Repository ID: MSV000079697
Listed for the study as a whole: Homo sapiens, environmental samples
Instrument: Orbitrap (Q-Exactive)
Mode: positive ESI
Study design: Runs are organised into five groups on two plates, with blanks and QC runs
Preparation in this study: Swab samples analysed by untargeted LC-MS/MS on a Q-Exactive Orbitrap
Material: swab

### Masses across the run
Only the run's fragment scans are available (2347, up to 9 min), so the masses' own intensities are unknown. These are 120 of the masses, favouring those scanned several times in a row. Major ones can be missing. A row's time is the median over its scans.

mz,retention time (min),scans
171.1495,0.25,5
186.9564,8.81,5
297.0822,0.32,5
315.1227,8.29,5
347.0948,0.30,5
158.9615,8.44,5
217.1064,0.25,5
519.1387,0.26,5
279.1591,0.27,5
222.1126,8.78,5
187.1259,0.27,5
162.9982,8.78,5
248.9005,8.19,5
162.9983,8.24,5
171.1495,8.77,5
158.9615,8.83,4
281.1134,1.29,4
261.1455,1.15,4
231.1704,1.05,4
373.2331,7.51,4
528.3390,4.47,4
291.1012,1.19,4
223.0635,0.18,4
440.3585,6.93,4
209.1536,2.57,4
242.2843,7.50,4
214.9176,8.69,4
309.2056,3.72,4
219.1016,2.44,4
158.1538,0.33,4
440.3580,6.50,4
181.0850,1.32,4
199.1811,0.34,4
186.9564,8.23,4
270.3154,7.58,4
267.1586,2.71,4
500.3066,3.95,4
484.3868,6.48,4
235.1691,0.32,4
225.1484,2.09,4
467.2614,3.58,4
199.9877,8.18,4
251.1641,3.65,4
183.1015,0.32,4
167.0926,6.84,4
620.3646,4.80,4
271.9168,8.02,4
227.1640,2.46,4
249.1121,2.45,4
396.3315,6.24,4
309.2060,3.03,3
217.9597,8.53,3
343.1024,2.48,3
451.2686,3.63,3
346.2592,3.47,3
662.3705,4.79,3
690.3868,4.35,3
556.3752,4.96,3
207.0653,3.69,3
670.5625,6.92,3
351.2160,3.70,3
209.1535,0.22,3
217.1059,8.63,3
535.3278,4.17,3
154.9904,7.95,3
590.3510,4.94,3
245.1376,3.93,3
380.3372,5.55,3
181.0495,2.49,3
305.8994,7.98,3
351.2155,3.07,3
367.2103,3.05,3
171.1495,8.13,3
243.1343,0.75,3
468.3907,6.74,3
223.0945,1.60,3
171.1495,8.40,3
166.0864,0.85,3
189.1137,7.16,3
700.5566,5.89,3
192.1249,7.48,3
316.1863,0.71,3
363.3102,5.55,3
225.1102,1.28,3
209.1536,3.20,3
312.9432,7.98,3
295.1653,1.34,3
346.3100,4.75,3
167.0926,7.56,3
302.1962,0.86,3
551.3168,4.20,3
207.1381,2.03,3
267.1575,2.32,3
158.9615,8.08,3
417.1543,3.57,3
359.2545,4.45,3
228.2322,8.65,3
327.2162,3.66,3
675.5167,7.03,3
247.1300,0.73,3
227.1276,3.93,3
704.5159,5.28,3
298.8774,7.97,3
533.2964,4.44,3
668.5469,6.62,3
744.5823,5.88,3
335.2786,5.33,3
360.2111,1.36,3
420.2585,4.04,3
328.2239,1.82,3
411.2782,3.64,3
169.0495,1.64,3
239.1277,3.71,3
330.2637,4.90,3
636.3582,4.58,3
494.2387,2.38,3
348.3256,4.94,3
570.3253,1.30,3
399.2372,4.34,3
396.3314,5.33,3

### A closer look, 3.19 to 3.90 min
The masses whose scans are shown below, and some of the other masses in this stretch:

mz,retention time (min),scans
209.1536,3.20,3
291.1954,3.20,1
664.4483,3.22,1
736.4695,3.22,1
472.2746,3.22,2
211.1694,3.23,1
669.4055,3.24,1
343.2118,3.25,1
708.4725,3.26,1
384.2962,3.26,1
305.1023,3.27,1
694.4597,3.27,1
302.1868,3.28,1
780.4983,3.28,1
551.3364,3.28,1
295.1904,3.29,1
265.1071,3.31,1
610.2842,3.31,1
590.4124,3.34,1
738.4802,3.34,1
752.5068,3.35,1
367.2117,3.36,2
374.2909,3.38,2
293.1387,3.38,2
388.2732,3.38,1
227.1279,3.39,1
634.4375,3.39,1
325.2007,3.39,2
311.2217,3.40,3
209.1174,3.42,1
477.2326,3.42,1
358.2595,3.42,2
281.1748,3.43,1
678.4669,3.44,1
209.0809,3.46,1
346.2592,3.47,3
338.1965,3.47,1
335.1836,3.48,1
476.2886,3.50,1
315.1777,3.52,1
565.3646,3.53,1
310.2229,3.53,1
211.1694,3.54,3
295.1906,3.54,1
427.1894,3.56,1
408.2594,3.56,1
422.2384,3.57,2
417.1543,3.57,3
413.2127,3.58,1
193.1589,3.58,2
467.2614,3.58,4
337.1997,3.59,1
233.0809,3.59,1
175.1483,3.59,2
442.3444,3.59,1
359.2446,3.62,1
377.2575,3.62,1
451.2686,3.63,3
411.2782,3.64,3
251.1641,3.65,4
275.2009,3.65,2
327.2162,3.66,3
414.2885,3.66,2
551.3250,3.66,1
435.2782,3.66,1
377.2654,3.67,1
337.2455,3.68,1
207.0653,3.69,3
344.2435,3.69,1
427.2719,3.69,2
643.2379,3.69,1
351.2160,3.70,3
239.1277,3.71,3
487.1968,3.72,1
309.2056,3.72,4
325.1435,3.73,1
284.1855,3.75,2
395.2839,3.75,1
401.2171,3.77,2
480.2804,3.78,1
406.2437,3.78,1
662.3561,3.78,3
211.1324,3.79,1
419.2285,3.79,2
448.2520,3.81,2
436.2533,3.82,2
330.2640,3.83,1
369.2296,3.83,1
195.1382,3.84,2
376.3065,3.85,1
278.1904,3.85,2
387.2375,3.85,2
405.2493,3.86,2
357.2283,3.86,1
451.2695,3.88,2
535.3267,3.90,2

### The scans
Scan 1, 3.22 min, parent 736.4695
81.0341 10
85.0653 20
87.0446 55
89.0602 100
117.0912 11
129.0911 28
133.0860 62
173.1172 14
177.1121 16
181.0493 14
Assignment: Best ion formula, uncertain: C33H70NO16+. Confidence 0.68.
Structure candidates for C33H66O16 [M+NH4]+, most likely first: C=CCOCCOCCOCCOCCOCCOCCOCCOCCOCCOCCOCCOCCOCCOCCOCCO 0.27; C=C(C)OCCOCCOCCOCCOCCOCCOCCOCCOCCOCCOCCOCCOCCOCCOCCO (in silico) 0.03; none of these 0.70
Peaks: 81.0341 C5H5O+; 85.0653 C5H9O+; 87.0446 C4H7O2+; 89.0602 C4H9O2+; 117.0912 C6H13O2+; 129.0911 C7H13O2+; 133.0860 C6H13O3+; 173.1172 C9H17O3+; 177.1121 C8H17O4+; 181.0493 C9H9O4+

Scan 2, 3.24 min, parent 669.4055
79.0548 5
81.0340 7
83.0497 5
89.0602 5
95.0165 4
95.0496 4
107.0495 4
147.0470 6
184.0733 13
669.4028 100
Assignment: Low-mass fragments fit 107.0495 C7H7O+, 95.0496 C6H7O+, 89.0602 C4H9O2+, 83.0497 C5H7O+, 81.0340 C5H5O+, 79.0548 C6H7+.

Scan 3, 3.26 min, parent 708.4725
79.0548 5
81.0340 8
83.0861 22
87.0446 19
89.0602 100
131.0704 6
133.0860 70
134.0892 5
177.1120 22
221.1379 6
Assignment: Best ion formula, uncertain: C32H70NO15+. A better scan would help confirm this. Confidence 0.86.
Peaks: 79.0548 C6H7+; 81.0340 C5H5O+; 83.0861 C6H11+; 87.0446 C4H7O2+; 89.0602 C4H9O2+; 131.0704 C6H11O3+; 133.0860 C6H13O3+; 177.1120 C8H17O4+; 221.1379 C10H21O5+

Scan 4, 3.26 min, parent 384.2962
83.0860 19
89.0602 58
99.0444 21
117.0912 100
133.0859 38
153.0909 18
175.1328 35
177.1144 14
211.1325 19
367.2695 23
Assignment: Ion C18H42NO7+, likely [M+NH4]+ of C18H38O7; structure open. Confidence 0.89. Likely class: Organooxygen compounds.
Structure candidates for C18H38O7 [M+NH4]+, most likely first: OCCCOCCCOCCCOCCCOCCCOCCCO 0.18; none of these 0.82
Peaks: 83.0860 C6H11+; 89.0602 C4H9O2+; 99.0444 C5H7O2+; 117.0912 C6H13O2+; 133.0859 C6H13O3+; 153.0909 C9H13O2+; 175.1328 C9H19O3+; 177.1144 C11H15NO+•; 211.1325 C12H19O3+; 367.2695 C18H39O7+ (loss of NH3)

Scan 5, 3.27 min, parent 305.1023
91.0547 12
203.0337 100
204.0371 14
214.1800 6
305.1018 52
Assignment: Tentatively Oxypeucedanin, CC(C)(O)C(O)COc1c2ccoc2cc2oc(=O)ccc12 or a related isomer (C16H16O6, [M+H]+). Confidence 0.63. Likely class: Coumarins and derivatives.
Structure candidates for C16H16O6 [M+H]+, most likely first: Oxypeucedanin, CC(C)(O)C(O)COc1c2ccoc2cc2oc(=O)ccc12 0.18; none of these 0.82
Peaks: 91.0547 C7H7+; 203.0337 C11H7O4+; 305.1018 C16H17O6+ precursor

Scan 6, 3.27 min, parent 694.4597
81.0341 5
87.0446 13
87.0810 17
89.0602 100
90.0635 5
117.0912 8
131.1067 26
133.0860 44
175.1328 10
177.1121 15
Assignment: Best ion formula, uncertain: C31H68NO15+. Confidence 0.54.
Structure candidates for C31H64O15 [M+NH4]+, most likely first: CCCOCCOCCOCCOCCOCCOCCOCCOCCOCCOCCOCCOCCOCCOCCO 0.26; none of these 0.74
Peaks: 81.0341 C5H5O+; 87.0446 C4H7O2+; 87.0810 C5H11O+; 89.0602 C4H9O2+; 117.0912 C6H13O2+; 131.1067 C7H15O2+; 133.0860 C6H13O3+; 175.1328 C9H19O3+; 177.1121 C8H17O4+

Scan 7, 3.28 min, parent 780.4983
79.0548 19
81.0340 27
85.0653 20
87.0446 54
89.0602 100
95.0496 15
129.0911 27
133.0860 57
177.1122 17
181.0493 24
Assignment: Ion C35H74NO17+, likely [M+NH4]+ of C35H70O17; structure open. Confidence 0.86.
Structure candidates for C35H70O17 [M+NH4]+, most likely first: C=CCOCCOCCOCCOCCOCCOCCOCCOCCOCCOCCOCCOCCOCCOCCOCCOCCO 0.31; none of these 0.69
Peaks: 79.0548 C6H7+; 81.0340 C5H5O+; 85.0653 C5H9O+; 87.0446 C4H7O2+; 89.0602 C4H9O2+; 95.0496 C6H7O+; 129.0911 C7H13O2+; 133.0860 C6H13O3+; 177.1122 C8H17O4+; 181.0493 C9H9O4+

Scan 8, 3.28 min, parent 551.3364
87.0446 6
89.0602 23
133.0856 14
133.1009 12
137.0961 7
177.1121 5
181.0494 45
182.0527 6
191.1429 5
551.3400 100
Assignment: Low-mass fragments fit 137.0961 C9H13O+, 133.1009 C10H13+, 89.0602 C4H9O2+, 87.0446 C4H7O2+.

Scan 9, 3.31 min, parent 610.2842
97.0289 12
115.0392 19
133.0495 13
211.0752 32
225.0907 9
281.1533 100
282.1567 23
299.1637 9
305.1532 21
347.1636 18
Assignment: Tentatively Aceroside III, OCC1(O)COC(OCC2OC(OC3CCCCc4ccc(O)c(c4)Oc4ccc(cc4)CC3)C(O)C(O)C2O)C1O or a related isomer (C30H40O12, [M+NH4]+). Confidence 0.52.
Structure candidates for C30H40O12 [M+NH4]+, most likely first: Aceroside III, OCC1(O)COC(OCC2OC(OC3CCCCc4ccc(O)c(c4)Oc4ccc(cc4)CC3)C(O)C(O)C2O)C1O 0.34; OCC1(O)COC(OCC2OC(OC3CCCCc4ccc(O)c(c4)Oc4cccc(c4)CC3)C(O)C(O)C2O)C1O 0.13; none of these 0.53
Peaks: 97.0289 C5H5O2+; 115.0392 C5H7O3+; 133.0495 C5H9O4+; 211.0752 C14H11O2+; 225.0907 C15H13O2+; 281.1533 C19H21O2+; 299.1637 C19H23O3+; 305.1532 C21H21O2+

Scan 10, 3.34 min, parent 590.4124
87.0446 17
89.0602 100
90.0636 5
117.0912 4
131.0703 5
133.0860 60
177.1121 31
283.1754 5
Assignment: Ion C27H60NO12+, likely [M+NH4]+ of C27H56O12; structure open. Confidence 0.75. Likely class: Organooxygen compounds.
Structure candidates for C27H56O12 [M+NH4]+, most likely first: CC(CO)OCC(C)OCC(C)OCC(C)OCC(C)OCCOCCOCCOCCOCCOCCO (in silico) 0.13; CCC(C)COCCOCCOCCOCCOCCOCCOCCOCCOCCOCCOCCO 0.07; CCCCCOCCOCCOCCOCCOCCOCCOCCOCCOCCOCCOCCO 0.03; none of these 0.77
Peaks: 87.0446 C4H7O2+; 89.0602 C4H9O2+; 117.0912 C6H13O2+; 131.0703 C6H11O3+; 133.0860 C6H13O3+; 177.1121 C8H17O4+; 283.1754 C12H27O7+

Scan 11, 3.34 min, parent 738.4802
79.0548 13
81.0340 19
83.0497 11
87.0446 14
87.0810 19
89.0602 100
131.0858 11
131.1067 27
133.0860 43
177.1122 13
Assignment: Ion C33H72NO16+, likely [M+NH4]+ of C33H68O16; structure open. Confidence 0.84. Likely class: Organooxygen compounds.
Structure candidates for C33H68O16 [M+NH4]+, most likely first: CCCOCCOCCOCCOCCOCCOCCOCCOCCOCCOCCOCCOCCOCCOCCOCCO 0.18; CC(C)OCCOCCOCCOCCOCCOCCOCCOCCOCCOCCOCCOCCOCCOCCOCCO (in silico) 0.03; none of these 0.79
Peaks: 79.0548 C6H7+; 81.0340 C5H5O+; 83.0497 C5H7O+; 87.0446 C4H7O2+; 87.0810 C5H11O+; 89.0602 C4H9O2+; 131.0858 C10H11+; 131.1067 C7H15O2+; 133.0860 C6H13O3+; 177.1122 C8H17O4+

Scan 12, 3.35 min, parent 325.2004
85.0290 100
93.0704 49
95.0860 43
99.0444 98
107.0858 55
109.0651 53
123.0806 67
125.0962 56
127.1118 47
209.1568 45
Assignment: Ion C18H29O5+, likely [M+H]+ of C18H28O5; structure open. Confidence 0.85.
Structure candidates for C18H28O5 [M+H]+, most likely first: Hymeglusin, CC(=CC(=O)O)C=C(C)CC(C)CCCCC1OC(=O)C1CO 0.09; CC12CC3OCCCC3OC1CC1OC3CCCOC3CC1O2 0.05; none of these 0.86
Peaks: 85.0290 C4H5O2+; 93.0704 C7H9+; 95.0860 C7H11+; 99.0444 C5H7O2+; 107.0858 C8H11+; 109.0651 C7H9O+; 123.0806 C8H11O+; 125.0962 C8H13O+; 127.1118 C8H15O+

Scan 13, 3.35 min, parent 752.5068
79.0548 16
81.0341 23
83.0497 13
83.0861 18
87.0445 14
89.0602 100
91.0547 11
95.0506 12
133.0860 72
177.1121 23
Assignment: Low-mass fragments fit 133.0860 C6H13O3+, 91.0547 C7H7+, 89.0602 C4H9O2+, 87.0445 C4H7O2+, 83.0861 C6H11+, 83.0497 C5H7O+, 81.0341 C5H5O+, 79.0548 C6H7+.

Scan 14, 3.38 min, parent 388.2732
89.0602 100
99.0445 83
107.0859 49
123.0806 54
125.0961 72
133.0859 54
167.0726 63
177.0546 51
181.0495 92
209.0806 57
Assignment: Low-mass fragments fit 133.0859 C6H13O3+, 125.0961 C8H13O+, 123.0806 C8H11O+, 107.0859 C8H11+, 99.0445 C5H7O2+, 89.0602 C4H9O2+.

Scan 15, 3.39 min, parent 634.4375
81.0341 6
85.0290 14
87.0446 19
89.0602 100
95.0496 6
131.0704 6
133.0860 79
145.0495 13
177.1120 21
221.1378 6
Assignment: Ion C29H64NO13+, likely [M+NH4]+ of C29H60O13; structure open. Confidence 0.86. Likely class: Organooxygen compounds. A better scan would help confirm this.
Peaks: 81.0341 C5H5O+; 85.0290 C4H5O2+; 87.0446 C4H7O2+; 89.0602 C4H9O2+; 95.0496 C6H7O+; 131.0704 C6H11O3+; 133.0860 C6H13O3+; 145.0495 C6H9O4+; 177.1120 C8H17O4+; 221.1378 C10H21O5+

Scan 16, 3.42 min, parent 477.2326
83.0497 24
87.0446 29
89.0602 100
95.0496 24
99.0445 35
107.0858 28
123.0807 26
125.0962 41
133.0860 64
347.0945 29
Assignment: Formula candidates: C22H37O11+ 0.81. The first would be C22H36O11 as [M+H]+. Assuming C22H37O11+: peaks explained: 133.0860 C6H13O3+, 125.0962 C8H13O+, 123.0807 C8H11O+, 107.0858 C8H11+, 99.0445 C5H7O2+, 95.0496 C6H7O+, 89.0602 C4H9O2+, 87.0446 C4H7O2+, 83.0497 C5H7O+.

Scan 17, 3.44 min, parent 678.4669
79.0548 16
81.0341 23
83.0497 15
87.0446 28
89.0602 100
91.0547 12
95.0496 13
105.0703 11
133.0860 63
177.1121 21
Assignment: Best ion formula, uncertain: C31H68NO14+. A better scan would help confirm this. Confidence 0.59.
Peaks: 79.0548 C6H7+; 81.0341 C5H5O+; 83.0497 C5H7O+; 87.0446 C4H7O2+; 89.0602 C4H9O2+; 91.0547 C7H7+; 95.0496 C6H7O+; 105.0703 C8H9+; 133.0860 C6H13O3+; 177.1121 C8H17O4+

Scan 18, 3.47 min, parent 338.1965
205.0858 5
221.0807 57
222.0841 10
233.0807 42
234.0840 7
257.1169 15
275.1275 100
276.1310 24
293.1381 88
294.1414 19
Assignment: Ion C18H28NO5+, likely [M+NH4]+ of C18H24O5; structure open. Confidence 0.84.
Peaks: 205.0858 C12H13O3+; 221.0807 C12H13O4+; 257.1169 C16H17O3+; 275.1275 C16H19O4+; 293.1381 C16H21O5+ (loss of C2H7N)

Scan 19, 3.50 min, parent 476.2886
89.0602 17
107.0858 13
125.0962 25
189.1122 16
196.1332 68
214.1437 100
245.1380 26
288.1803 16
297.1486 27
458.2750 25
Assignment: Low-mass fragments fit 125.0962 C8H13O+, 107.0858 C8H11+, 89.0602 C4H9O2+.

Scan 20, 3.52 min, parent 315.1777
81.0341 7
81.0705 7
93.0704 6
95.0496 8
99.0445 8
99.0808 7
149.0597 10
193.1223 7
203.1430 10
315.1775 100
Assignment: Tentatively Octyl beta-D-glucopyranoside, CCCCCCCCOC1OC(CO)C(O)C(O)C1O or a related isomer (C14H28O6, [M+Na]+). This ion alone may not settle the call. Confidence 0.58.
Peaks: 81.0341 C5H5O+; 81.0705 C6H9+; 93.0704 C7H9+; 95.0496 C6H7O+; 99.0445 C5H7O2+; 99.0808 C6H11O+; 149.0597 C9H9O2+; 193.1223 C12H17O2+; 315.1775 C14H28NaO6+ precursor

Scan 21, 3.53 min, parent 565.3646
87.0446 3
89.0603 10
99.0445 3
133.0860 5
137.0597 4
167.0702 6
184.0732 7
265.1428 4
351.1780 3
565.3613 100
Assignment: Low-mass fragments fit 133.0860 C6H13O3+, 99.0445 C5H7O2+, 89.0603 C4H9O2+, 87.0446 C4H7O2+.

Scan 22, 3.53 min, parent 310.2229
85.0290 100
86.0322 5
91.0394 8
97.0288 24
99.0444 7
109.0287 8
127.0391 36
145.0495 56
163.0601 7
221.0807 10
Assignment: Elutes with scan 20, and the two masses fit one molecule, C14H28O6, as [M+Na]+ there and [M+NH4]+ here. Tentatively Octyl beta-D-glucopyranoside, CCCCCCCCOC1OC(CO)C(O)C(O)C1O or a related isomer (C14H28O6, [M+NH4]+). Confidence 0.62.
Peaks: 85.0290 C4H5O2+; 91.0394 C3H7O3+; 97.0288 C5H5O2+; 99.0444 C5H7O2+; 109.0287 C6H5O2+; 127.0391 C6H7O3+; 145.0495 C6H9O4+; 163.0601 C6H11O5+

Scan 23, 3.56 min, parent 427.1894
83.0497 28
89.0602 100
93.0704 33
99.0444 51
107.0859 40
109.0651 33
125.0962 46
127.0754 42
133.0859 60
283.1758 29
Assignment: Formula candidates: C21H32O7P+ 0.14; C20H31N2O6S+ 0.09. Low-mass fragments fit 133.0859 C6H13O3+, 127.0754 C7H11O2+, 125.0962 C8H13O+, 109.0651 C7H9O+, 107.0859 C8H11+, 99.0444 C5H7O2+, 93.0704 C7H9+, 89.0602 C4H9O2+, 83.0497 C5H7O+.

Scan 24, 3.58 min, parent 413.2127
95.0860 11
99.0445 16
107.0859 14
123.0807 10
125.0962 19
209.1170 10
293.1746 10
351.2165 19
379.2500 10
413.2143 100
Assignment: Ion C19H34NaO8+, likely [M+Na]+ of C19H34O8; structure open. This ion alone may not settle the call. Confidence 0.79.
Peaks: 95.0860 C7H11+; 99.0445 C5H7O2+; 107.0859 C8H11+; 123.0807 C8H11O+; 125.0962 C8H13O+; 209.1170 C12H17O3+; 293.1746 C17H25O4+; 413.2143 C19H34NaO8+ precursor

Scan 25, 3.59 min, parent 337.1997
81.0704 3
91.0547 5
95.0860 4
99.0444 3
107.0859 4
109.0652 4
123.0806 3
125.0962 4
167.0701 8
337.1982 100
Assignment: Formula candidates: C19H29O5+ 0.41. Low-mass fragments fit 125.0962 C8H13O+, 123.0806 C8H11O+, 109.0652 C7H9O+, 107.0859 C8H11+, 99.0444 C5H7O2+, 95.0860 C7H11+, 91.0547 C7H7+, 81.0704 C6H9+.

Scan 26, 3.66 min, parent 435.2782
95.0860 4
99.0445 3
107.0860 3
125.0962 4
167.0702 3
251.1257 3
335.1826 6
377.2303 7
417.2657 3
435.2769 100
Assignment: Low-mass fragments fit 125.0962 C8H13O+, 107.0860 C8H11+, 99.0445 C5H7O2+, 95.0860 C7H11+.

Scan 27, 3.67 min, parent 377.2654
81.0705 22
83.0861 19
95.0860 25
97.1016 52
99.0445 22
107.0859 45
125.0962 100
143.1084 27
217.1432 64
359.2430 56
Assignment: Low-mass fragments fit 125.0962 C8H13O+, 107.0859 C8H11+, 99.0445 C5H7O2+, 97.1016 C7H13+, 95.0860 C7H11+, 83.0861 C6H11+, 81.0705 C6H9+.

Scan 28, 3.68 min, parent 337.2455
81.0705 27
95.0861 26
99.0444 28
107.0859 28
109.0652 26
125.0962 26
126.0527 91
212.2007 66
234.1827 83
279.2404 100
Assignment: Low-mass fragments fit 125.0962 C8H13O+, 109.0652 C7H9O+, 107.0859 C8H11+, 99.0444 C5H7O2+, 95.0861 C7H11+, 81.0705 C6H9+.

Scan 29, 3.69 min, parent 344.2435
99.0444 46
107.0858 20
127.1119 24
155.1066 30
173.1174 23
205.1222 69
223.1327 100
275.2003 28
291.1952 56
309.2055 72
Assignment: Ion C18H34NO5+, likely [M+NH4]+ of C18H30O5; structure open. Confidence 0.89.
Peaks: 99.0444 C5H7O2+; 107.0858 C8H11+; 127.1119 C8H15O+; 155.1066 C9H15O2+; 173.1174 C9H17O3+; 291.1952 C18H27O3+ (loss of 2 H2O + NH3); 309.2055 C18H29O4+ (loss of H2O + NH3)

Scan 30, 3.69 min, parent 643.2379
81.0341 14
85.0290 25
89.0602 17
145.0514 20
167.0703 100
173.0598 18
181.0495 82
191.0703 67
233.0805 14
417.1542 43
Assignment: Ion C33H39O13+, likely [M+H]+ of C33H38O13; structure open. Confidence 0.88. Likely class: Furanoid lignans.
Peaks: 81.0341 C5H5O+; 85.0290 C4H5O2+; 89.0602 C4H9O2+; 167.0703 C9H11O3+; 173.0598 C11H9O2+; 181.0495 C9H9O4+; 191.0703 C11H11O3+; 233.0805 C13H13O4+; 417.1542 C22H25O8+

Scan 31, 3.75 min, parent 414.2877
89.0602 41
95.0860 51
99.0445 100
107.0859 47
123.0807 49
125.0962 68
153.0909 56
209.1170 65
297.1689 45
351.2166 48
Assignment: Low-mass fragments fit 125.0962 C8H13O+, 123.0807 C8H11O+, 107.0859 C8H11+, 99.0445 C5H7O2+, 95.0860 C7H11+, 89.0602 C4H9O2+.

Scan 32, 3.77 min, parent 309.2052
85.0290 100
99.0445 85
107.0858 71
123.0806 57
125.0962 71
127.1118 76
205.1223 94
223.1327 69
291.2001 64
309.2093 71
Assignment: Comes out with scan 29, and the two masses fit one molecule, C18H30O5, as [M+NH4]+ there and [M+H-H2O]+ here. From this scan alone: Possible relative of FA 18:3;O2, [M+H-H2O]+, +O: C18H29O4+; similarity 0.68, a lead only. Formula candidates: C18H29O4+ 0.56. Assuming C18H29O4+: fragment formulas: 223.1327 C13H19O3+, 205.1223 C13H17O2+, 127.1118 C8H15O+, 125.0962 C8H13O+, 123.0806 C8H11O+, 107.0858 C8H11+, 99.0445 C5H7O2+, 85.0290 C4H5O2+.

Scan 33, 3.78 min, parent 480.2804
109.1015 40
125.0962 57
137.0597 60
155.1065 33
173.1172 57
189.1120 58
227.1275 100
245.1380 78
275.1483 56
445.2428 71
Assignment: Best ion formula, uncertain: C22H42NO10+.
Peaks: 109.1015 C8H13+; 125.0962 C8H13O+; 137.0597 C8H9O2+; 155.1065 C9H15O2+; 173.1172 C9H17O3+; 189.1120 C9H17O4+; 227.1275 C12H19O4+; 245.1380 C12H21O5+; 275.1483 C13H23O6+; 445.2428 C22H37O9+ (loss of H2O + NH3)

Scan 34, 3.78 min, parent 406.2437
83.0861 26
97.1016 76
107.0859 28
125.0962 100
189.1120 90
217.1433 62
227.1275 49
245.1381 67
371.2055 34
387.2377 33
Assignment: Ion C19H36NO8+, likely [M+NH4]+ of C19H32O8; structure open. A better scan would help confirm this. Confidence 0.84.
Peaks: 83.0861 C6H11+; 97.1016 C7H13+; 107.0859 C8H11+; 125.0962 C8H13O+; 189.1120 C9H17O4+; 217.1433 C11H21O4+; 227.1275 C12H19O4+; 245.1381 C12H21O5+; 371.2055 C19H31O7+ (loss of H2O + NH3)

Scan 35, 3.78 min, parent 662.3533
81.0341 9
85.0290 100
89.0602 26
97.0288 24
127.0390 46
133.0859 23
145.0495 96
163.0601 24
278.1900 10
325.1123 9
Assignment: Formula candidates: C35H52NO11+ 0.61. The first would be C35H48O11 as [M+NH4]+. Assuming C35H52NO11+: fragment formulas: 325.1123 C12H21O10+, 278.1900 C20H24N+, 163.0601 C6H11O5+, 145.0495 C6H9O4+, 133.0859 C6H13O3+, 127.0390 C6H7O3+, 97.0288 C5H5O2+, 89.0602 C4H9O2+, 85.0290 C4H5O2+, 81.0341 C5H5O+.

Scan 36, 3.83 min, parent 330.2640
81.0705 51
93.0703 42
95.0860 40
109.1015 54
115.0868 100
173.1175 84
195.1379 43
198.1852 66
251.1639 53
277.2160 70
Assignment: Ion formula C18H36NO4+; adduct and structure open. Confidence 0.99.
Peaks: 81.0705 C6H9+; 93.0703 C7H9+; 95.0860 C7H11+; 109.1015 C8H13+; 173.1175 C9H17O3+; 198.1852 C12H24NO+; 277.2160 C18H29O2+ (loss of 2 H2O + NH3)

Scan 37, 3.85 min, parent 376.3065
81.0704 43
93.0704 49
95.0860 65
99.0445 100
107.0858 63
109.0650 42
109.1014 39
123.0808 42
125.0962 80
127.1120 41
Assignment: Formula candidates: C20H42NO5+ 0.56. The first would be C20H38O5 as [M+NH4]+. Assuming C20H42NO5+: assigned product ions: 127.1120 C8H15O+, 125.0962 C8H13O+, 123.0808 C8H11O+, 109.1014 C8H13+, 109.0650 C7H9O+, 107.0858 C8H11+, 99.0445 C5H7O2+, 95.0860 C7H11+, 93.0704 C7H9+, 81.0704 C6H9+.

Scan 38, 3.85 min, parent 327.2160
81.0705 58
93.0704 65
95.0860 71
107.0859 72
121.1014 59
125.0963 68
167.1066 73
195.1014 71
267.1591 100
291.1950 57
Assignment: Appears at about the same time as scan 29, and the two masses fit one molecule, C18H30O5, as [M+NH4]+ there and [M+H]+ here. So this ion is probably C18H31O5+.
Peaks: 81.0705 C6H9+; 93.0704 C7H9+; 95.0860 C7H11+; 107.0859 C8H11+; 121.1014 C9H13+; 125.0963 C8H13O+; 167.1066 C10H15O2+; 195.1014 C11H15O3+; 267.1591 C15H23O4+ (loss of C3H8O); 291.1950 C18H27O3+ (loss of 2 H2O)

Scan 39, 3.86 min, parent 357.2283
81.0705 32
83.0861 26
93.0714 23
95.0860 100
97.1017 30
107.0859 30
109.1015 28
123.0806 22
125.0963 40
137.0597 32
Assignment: Ion C19H33O6+, likely [M+H]+ of C19H32O6; structure open. Confidence 0.82.
Peaks: 81.0705 C6H9+; 83.0861 C6H11+; 95.0860 C7H11+; 97.1017 C7H13+; 107.0859 C8H11+; 109.1015 C8H13+; 123.0806 C8H11O+; 125.0963 C8H13O+; 137.0597 C8H9O2+

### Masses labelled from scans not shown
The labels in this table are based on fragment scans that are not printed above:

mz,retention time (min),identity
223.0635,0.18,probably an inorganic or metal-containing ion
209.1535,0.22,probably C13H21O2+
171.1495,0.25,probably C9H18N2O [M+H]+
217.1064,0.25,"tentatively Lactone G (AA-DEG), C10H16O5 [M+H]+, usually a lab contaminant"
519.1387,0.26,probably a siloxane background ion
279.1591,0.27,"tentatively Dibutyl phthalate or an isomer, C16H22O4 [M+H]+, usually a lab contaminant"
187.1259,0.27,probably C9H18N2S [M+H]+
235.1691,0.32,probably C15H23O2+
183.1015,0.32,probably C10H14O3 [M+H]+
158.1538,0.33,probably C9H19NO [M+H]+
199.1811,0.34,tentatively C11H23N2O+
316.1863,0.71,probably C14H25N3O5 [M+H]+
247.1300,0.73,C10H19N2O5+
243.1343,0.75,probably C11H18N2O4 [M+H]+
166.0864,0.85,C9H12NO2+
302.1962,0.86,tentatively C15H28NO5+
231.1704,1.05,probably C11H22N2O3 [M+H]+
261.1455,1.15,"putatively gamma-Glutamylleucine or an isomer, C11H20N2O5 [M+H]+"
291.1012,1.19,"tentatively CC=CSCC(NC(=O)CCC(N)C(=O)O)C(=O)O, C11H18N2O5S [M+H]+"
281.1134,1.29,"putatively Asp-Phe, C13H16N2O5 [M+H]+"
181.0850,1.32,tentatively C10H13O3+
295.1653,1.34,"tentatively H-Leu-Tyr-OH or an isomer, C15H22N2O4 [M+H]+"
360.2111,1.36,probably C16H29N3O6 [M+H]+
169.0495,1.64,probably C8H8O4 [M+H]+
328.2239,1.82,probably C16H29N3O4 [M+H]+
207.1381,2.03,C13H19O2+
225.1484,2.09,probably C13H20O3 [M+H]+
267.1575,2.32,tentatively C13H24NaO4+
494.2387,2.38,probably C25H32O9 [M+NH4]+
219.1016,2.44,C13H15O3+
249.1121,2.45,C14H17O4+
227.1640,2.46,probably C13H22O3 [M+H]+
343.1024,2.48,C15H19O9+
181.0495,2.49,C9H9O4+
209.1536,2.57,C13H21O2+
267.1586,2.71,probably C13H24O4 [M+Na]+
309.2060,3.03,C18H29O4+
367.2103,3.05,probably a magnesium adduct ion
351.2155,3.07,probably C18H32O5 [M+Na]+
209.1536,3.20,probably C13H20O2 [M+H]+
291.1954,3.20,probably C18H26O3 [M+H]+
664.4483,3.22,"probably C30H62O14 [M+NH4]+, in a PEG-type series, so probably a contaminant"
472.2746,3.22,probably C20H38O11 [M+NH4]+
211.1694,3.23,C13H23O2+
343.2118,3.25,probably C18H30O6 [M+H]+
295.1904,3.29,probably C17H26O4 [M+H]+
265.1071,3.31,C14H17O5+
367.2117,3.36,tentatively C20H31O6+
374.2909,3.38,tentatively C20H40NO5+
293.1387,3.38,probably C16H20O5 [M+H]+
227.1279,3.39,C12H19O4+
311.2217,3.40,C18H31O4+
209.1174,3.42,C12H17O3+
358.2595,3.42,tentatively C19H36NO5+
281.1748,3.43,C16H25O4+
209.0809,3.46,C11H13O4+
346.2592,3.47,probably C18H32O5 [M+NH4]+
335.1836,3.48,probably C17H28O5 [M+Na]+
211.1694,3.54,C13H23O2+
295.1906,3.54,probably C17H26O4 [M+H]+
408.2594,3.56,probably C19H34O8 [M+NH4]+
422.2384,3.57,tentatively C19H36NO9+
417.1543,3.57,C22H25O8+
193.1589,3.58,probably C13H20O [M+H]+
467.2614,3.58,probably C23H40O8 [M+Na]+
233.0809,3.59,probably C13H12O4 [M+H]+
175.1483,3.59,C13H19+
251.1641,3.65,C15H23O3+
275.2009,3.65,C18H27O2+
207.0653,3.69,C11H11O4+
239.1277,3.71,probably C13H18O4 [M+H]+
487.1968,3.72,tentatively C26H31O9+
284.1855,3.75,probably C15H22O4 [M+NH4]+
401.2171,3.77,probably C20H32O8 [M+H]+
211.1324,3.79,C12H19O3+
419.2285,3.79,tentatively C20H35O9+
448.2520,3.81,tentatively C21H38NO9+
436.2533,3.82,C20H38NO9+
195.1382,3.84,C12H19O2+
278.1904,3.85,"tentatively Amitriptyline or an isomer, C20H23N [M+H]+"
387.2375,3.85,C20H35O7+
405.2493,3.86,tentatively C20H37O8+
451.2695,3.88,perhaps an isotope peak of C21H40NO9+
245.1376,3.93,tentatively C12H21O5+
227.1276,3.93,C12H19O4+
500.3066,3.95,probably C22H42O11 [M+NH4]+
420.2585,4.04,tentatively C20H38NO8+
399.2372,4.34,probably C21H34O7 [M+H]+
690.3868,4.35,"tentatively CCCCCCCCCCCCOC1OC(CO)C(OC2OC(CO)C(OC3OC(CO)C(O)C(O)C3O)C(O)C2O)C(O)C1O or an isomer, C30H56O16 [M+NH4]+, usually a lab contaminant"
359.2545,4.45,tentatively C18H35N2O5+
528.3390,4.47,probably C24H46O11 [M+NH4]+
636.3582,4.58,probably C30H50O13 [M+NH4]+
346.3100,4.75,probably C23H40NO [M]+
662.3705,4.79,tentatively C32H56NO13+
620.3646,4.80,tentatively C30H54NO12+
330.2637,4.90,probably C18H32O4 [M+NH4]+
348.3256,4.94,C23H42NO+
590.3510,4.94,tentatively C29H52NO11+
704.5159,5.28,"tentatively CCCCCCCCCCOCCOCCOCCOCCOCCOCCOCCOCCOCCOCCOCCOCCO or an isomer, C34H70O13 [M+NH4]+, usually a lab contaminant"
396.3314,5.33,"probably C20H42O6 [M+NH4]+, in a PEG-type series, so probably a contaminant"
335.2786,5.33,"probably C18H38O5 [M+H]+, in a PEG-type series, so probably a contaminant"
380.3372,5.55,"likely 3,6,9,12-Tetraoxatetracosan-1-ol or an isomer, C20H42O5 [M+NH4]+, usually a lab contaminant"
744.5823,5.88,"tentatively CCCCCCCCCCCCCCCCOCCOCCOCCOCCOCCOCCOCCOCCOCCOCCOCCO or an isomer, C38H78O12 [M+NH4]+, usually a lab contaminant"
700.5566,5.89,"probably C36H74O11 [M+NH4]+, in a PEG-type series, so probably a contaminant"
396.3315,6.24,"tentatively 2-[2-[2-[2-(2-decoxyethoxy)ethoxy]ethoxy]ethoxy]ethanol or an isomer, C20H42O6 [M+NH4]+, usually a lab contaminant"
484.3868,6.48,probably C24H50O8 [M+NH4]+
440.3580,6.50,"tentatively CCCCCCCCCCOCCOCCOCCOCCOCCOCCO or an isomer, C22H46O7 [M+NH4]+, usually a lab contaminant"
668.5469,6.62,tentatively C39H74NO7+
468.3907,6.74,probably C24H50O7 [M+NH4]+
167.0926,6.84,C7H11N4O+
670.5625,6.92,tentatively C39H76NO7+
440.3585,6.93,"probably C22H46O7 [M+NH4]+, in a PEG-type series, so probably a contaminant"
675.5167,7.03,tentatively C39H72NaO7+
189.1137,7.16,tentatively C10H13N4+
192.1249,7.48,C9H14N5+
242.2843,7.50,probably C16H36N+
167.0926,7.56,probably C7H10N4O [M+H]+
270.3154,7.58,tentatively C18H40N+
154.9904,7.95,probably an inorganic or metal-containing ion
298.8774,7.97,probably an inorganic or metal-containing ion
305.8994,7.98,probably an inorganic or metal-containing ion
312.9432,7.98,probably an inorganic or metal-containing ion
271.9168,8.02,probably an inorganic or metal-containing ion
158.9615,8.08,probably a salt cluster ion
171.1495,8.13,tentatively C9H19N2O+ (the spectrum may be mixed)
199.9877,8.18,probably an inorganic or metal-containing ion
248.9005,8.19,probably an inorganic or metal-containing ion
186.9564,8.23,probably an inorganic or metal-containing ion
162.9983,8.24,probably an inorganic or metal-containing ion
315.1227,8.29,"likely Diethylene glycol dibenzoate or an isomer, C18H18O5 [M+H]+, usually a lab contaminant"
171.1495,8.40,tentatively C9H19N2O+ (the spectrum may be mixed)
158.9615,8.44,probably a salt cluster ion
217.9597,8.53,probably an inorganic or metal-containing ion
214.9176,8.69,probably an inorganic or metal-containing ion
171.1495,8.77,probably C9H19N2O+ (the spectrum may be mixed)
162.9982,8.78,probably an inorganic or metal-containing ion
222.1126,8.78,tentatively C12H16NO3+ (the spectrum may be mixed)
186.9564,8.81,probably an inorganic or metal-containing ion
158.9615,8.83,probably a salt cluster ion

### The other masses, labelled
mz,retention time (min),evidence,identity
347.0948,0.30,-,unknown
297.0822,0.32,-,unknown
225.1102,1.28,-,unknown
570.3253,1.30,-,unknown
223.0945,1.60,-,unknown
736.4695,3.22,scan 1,"tentatively C33H70NO16+, in a PEG-type series, so probably a contaminant"
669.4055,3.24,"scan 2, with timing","probably [M+Na]+ of the molecule that gives 664.4483 (C30H62O14), in a PEG-type series, so probably a contaminant"
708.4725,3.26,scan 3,"tentatively C32H70NO15+, in a PEG-type series, so probably a contaminant"
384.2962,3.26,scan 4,probably C18H38O7 [M+NH4]+
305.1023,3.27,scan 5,"tentatively Oxypeucedanin or an isomer, C16H16O6 [M+H]+"
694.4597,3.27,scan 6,"tentatively C31H68NO15+, in a PEG-type series, so probably a contaminant"
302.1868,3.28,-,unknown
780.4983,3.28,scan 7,"probably C35H70O17 [M+NH4]+, in a PEG-type series, so probably a contaminant"
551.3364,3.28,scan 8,unknown
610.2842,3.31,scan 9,"tentatively Aceroside III or an isomer, C30H40O12 [M+NH4]+"
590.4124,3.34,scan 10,probably C27H56O12 [M+NH4]+
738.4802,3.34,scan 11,probably C33H68O16 [M+NH4]+
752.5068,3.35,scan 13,unknown
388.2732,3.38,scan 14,unknown
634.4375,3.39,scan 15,probably C29H60O13 [M+NH4]+
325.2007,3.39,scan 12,probably C18H28O5 [M+H]+
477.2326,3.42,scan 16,unknown
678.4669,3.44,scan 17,tentatively C31H68NO14+
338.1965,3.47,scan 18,probably C18H24O5 [M+NH4]+
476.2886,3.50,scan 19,unknown
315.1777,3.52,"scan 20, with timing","probably [M+Na]+ of the molecule that gives 310.2229 (tentatively Octyl beta-D-glucopyranoside or an isomer), usually a lab contaminant"
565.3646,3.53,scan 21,unknown
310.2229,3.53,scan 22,"tentatively Octyl beta-D-glucopyranoside or an isomer, C14H28O6 [M+NH4]+, usually a lab contaminant"
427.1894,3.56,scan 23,unknown
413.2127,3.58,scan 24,probably C19H34O8 [M+Na]+
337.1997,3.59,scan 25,unknown
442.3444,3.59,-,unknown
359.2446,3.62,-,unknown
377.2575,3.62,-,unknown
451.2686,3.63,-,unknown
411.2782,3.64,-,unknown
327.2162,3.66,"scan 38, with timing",probably [M+H]+ of the molecule that gives 344.2435 (C18H30O5)
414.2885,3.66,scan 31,unknown
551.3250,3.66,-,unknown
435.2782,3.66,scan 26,unknown
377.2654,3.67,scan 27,unknown
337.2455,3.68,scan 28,unknown
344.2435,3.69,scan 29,probably C18H30O5 [M+NH4]+
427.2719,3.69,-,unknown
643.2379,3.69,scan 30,probably C33H38O13 [M+H]+
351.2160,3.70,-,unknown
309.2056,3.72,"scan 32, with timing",probably [M+H-H2O]+ of the molecule that gives 344.2435 (C18H30O5)
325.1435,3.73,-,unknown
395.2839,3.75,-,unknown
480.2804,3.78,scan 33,tentatively C22H42NO10+
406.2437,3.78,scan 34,probably C19H32O8 [M+NH4]+
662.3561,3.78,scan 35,unknown
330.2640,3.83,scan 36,C18H36NO4+
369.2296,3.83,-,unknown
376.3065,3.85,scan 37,unknown
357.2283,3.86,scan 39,probably C19H32O6 [M+H]+
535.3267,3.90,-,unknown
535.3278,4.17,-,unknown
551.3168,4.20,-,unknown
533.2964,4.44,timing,probably [M+Na]+ of the molecule that gives 528.3390 (C24H46O11)
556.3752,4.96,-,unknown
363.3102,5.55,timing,"probably [M+H]+ of the molecule that gives 380.3372 (likely 3,6,9,12-Tetraoxatetracosan-1-ol or an isomer), usually a lab contaminant"
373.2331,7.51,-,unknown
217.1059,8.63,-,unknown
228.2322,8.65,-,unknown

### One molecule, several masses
- At 3.22 min, 2 masses probably come from one molecule, C30H62O14, in a PEG-type series, so probably a contaminant: 664.4483 [M+NH4]+ and 669.4055 [M+Na]+.
- At 3.53 min, 2 masses probably come from one molecule, tentatively Octyl beta-D-glucopyranoside or an isomer (C14H28O6), usually a lab contaminant: 310.2229 [M+NH4]+ and 315.1777 [M+Na]+.
- At 3.69 min, 3 masses probably come from one molecule, C18H30O5: 344.2435 [M+NH4]+, 327.2162 [M+H]+ and 309.2056 [M+H-H2O]+.
- At 4.47 min, 2 masses probably come from one molecule, C24H46O11: 528.3390 [M+NH4]+ and 533.2964 [M+Na]+.
- At 5.55 min, 2 masses probably come from one molecule, likely 3,6,9,12-Tetraoxatetracosan-1-ol or an isomer (C20H42O5), usually a lab contaminant: 380.3372 [M+NH4]+ and 363.3102 [M+H]+.